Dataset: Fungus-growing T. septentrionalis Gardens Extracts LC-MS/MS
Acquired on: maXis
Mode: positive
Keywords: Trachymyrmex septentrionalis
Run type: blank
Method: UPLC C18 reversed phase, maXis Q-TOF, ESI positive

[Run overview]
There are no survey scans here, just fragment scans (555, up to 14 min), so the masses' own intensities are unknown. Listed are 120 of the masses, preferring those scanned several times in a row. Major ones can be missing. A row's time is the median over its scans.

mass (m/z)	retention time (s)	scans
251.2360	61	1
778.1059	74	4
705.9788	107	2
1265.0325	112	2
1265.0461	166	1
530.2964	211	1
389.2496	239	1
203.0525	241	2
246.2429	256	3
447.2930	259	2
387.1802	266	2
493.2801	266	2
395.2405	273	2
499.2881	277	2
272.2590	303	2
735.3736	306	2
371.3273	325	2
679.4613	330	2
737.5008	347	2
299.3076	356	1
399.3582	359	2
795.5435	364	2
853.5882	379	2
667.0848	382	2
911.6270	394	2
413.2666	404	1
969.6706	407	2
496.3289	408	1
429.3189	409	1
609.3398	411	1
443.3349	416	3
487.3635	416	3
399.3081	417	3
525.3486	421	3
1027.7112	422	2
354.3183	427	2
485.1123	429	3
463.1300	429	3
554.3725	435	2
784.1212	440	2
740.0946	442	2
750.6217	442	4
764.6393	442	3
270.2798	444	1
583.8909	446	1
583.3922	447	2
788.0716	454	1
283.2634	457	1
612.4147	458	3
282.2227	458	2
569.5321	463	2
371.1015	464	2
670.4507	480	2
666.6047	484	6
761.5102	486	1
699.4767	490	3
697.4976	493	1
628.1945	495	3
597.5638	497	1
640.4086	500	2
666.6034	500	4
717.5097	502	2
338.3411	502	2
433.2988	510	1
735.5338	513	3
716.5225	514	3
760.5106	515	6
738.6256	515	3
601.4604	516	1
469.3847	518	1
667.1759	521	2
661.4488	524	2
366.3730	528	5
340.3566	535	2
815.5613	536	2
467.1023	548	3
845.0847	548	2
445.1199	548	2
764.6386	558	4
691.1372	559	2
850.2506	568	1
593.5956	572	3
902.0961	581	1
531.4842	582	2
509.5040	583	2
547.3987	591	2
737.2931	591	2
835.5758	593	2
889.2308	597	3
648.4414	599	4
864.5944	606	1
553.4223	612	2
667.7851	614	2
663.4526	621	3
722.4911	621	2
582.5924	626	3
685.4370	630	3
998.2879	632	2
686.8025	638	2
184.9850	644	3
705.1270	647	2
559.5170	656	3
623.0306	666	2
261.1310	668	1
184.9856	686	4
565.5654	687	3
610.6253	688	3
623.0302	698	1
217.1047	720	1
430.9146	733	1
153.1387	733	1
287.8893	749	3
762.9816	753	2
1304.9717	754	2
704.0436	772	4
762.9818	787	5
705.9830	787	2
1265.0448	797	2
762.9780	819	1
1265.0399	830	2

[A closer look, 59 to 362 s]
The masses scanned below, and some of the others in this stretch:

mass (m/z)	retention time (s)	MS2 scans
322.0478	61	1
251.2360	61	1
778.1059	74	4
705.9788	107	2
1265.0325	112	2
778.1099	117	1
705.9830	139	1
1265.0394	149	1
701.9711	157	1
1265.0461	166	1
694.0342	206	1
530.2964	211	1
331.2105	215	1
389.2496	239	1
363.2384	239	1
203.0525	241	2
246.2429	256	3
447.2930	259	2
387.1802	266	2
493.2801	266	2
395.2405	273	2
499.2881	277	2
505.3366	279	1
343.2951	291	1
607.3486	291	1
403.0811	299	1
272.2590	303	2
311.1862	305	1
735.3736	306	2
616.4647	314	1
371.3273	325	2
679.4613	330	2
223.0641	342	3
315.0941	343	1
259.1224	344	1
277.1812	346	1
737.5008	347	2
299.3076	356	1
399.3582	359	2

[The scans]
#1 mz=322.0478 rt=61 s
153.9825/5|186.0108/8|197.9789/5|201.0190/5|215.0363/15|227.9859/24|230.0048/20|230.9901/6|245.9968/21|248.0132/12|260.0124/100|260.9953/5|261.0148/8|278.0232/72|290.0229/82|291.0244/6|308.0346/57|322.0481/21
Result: Neutral losses: CH4O to 290.0229. Candidate ion formulas, none certain: C13H12N3O5S+ 0.18. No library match.

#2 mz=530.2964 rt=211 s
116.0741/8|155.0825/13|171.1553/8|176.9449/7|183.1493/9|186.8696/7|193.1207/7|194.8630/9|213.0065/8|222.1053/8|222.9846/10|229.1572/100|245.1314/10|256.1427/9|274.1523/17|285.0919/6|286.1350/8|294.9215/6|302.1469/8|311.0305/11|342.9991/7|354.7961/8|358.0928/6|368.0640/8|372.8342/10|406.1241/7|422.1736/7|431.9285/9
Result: Tentative composition C27H40N5O6+. (p = 0.54).
Fragment ions: 302.1469 C11H20N5O5+ | 286.1350 C19H16N3+ | 285.0919 C20H13O2+ | 274.1523 C10H20N5O4+ | 245.1314 C19H17+ | 183.1493 C10H19N2O+ | 155.0825 C7H11N2O2+
Structure candidates for C27H39N5O6 [M+H]+, most likely first: 15% CCC(C)C(NC(=O)C1CCCN1C(=O)C(Cc1ccccc1)NC(=O)C1CCCN1C(=O)CN)C(=O)O | 3% CCC(C)C(NC(=O)C1CCCN1C(=O)C(Cc1ccccc1)NC(=O)CNC(=O)C1CCCN1)C(=O)O (in silico) | 82% other

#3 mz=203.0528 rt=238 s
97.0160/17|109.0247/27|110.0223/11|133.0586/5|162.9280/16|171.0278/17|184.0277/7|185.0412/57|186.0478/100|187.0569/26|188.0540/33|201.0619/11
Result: Composition C12H11OS+; not identified further. Much of the strong signal is not assigned to this ion.

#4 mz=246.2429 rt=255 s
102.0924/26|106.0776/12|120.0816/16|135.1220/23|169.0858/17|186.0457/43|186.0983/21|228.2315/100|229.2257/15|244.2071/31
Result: Neutral losses: H2O to 228.2315. Small ions: 102.0924 C5H12NO+. No confident formula. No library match.

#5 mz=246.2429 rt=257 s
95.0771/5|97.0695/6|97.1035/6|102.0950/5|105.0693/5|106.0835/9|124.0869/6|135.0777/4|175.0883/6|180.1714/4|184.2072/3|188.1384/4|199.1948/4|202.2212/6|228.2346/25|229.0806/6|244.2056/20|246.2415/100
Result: Tentative composition C14H32NO2+.

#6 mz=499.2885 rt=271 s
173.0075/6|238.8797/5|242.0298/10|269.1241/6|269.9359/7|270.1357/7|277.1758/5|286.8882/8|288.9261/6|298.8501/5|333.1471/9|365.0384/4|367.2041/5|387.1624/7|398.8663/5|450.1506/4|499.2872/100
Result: Tentative composition C24H44NaO9+. This ion alone may not settle the call.

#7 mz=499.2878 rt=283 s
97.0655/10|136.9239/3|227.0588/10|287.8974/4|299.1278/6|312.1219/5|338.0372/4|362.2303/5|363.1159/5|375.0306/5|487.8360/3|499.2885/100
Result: Tentative composition C24H44NaO9+. This ion alone may not settle the call.

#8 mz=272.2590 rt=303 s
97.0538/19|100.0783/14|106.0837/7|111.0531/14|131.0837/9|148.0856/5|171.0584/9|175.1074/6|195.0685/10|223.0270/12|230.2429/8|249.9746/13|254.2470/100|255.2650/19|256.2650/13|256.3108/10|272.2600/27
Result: Tentative composition C16H34NO2+.

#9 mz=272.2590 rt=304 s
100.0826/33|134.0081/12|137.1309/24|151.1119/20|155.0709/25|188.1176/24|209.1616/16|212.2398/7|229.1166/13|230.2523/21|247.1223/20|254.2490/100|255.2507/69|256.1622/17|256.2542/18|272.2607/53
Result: Tentative composition C16H34NO2+. Much of the strong signal is not assigned to this ion.

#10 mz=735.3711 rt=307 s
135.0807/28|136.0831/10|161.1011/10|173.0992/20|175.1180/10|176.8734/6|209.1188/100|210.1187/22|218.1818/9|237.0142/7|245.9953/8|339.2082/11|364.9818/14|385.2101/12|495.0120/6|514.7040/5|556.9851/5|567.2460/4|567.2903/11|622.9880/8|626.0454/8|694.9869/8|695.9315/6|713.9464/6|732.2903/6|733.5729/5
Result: C42H55O11+; most likely C42H54O11 as [M+H]+. No structure assigned. (p = 0.88). Class: Benzene and substituted derivatives. This scan alone may not settle the call.
Fragment ions: 385.2101 C16H33O10+ | 209.1188 C12H17O3+ | 135.0807 C9H11O+
Structure candidates for C42H54O11 [M+H]+, most likely first: 16% CC(C)(c1ccc(OCC(O)CO)cc1)c1ccc(OCC(O)COCC(O)COc2ccc(C(C)(C)c3ccc(OCC(O)CO)cc3)cc2)cc1 (in silico) | 10% CC(C)(c1ccc(OCC(O)CO)cc1)c1ccc(OCC(O)COC(CO)COc2ccc(C(C)(C)c3ccc(OCC(O)CO)cc3)cc2)cc1 | 74% other

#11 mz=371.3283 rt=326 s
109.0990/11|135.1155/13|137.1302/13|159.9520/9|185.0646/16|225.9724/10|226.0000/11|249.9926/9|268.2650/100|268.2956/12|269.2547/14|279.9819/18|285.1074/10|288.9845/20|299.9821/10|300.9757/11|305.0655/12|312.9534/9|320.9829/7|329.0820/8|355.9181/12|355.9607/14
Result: Tentative composition C21H43N2O3+. This scan alone may not settle the call. Much of the strong signal is not assigned to this ion.

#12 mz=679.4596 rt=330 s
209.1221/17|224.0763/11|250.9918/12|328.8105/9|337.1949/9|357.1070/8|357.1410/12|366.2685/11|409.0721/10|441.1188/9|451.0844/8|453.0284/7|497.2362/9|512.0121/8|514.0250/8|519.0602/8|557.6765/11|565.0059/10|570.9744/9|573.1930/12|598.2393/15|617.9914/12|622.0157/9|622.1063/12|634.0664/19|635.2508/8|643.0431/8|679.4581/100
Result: Tentative composition C33H68NaO12+. This ion alone may not settle the call. Much of the strong signal is not assigned to this ion.

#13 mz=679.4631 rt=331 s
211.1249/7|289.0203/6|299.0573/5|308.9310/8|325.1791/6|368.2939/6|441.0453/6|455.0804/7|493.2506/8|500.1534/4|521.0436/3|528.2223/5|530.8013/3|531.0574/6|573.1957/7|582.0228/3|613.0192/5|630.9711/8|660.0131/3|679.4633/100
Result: Tentative composition C33H68NaO12+. This ion alone may not settle the call.

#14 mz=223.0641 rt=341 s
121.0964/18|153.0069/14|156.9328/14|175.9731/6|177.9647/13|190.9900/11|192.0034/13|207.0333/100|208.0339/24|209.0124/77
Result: Likely siloxane background ion. (p = 0.95)

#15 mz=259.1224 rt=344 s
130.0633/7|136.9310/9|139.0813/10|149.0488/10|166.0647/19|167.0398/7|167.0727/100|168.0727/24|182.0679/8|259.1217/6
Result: Candidate ion formulas, none certain: C18H15N2+ 0.68. The first would be C18H14N2 as [M+H]+. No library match.

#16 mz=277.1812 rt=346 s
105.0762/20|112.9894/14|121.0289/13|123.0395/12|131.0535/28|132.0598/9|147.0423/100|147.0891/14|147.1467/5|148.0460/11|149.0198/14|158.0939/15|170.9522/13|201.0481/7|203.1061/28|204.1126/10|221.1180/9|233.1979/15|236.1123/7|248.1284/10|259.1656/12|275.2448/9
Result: Composition C17H25O3+; not identified further. This scan alone may not settle the call. Much of the strong signal is not assigned to this ion.

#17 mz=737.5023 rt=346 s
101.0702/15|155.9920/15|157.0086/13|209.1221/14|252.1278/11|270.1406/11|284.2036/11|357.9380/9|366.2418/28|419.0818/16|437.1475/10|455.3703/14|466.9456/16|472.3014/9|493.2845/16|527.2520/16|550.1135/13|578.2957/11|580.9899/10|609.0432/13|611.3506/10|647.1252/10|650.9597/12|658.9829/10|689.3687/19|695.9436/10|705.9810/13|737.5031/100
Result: Tentative composition C36H74NaO13+. This ion alone may not settle the call. Much of the strong signal is not assigned to this ion.

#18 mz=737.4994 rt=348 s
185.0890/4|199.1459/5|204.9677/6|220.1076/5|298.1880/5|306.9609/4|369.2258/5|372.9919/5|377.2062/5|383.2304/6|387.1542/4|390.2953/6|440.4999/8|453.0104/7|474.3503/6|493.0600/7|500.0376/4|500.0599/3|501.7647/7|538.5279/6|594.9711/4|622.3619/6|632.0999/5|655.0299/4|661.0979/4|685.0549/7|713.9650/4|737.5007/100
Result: Tentative composition C36H74NaO13+. This ion alone may not settle the call.

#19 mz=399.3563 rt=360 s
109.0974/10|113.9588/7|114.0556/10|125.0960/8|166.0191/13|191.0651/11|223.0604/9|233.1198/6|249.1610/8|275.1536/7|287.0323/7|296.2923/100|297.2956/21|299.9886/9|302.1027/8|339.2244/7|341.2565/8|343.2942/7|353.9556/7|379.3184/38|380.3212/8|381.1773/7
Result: Tentative composition C23H47N2O3+. This scan alone may not settle the call.

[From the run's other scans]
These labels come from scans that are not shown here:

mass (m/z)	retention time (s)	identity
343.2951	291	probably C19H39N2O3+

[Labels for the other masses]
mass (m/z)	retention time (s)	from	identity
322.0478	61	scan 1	unknown
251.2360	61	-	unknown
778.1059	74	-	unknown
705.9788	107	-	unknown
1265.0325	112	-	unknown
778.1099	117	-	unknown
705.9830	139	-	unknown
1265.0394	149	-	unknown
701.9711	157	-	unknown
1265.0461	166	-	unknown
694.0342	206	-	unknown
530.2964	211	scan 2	tentatively C27H40N5O6+
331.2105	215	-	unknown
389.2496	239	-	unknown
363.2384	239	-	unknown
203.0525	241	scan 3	probably C12H11OS+ (the spectrum may be mixed)
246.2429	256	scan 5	tentatively C14H32NO2+
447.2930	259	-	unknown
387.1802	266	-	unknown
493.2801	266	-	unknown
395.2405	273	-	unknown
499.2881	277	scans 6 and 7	tentatively C24H44NaO9+
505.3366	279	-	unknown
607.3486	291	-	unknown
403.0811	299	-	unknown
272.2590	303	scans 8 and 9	tentatively C16H34NO2+
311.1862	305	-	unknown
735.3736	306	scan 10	probably C42H54O11 [M+H]+
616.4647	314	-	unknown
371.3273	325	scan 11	tentatively C21H43N2O3+ (the spectrum may be mixed)
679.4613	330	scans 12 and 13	tentatively C33H68NaO12+ (the spectrum may be mixed)
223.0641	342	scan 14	probably a siloxane background ion
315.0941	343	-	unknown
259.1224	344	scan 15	unknown
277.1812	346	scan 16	probably C17H25O3+ (the spectrum may be mixed)
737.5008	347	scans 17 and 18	tentatively C36H74NaO13+ (the spectrum may be mixed)
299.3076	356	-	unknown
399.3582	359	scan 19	tentatively C23H47N2O3+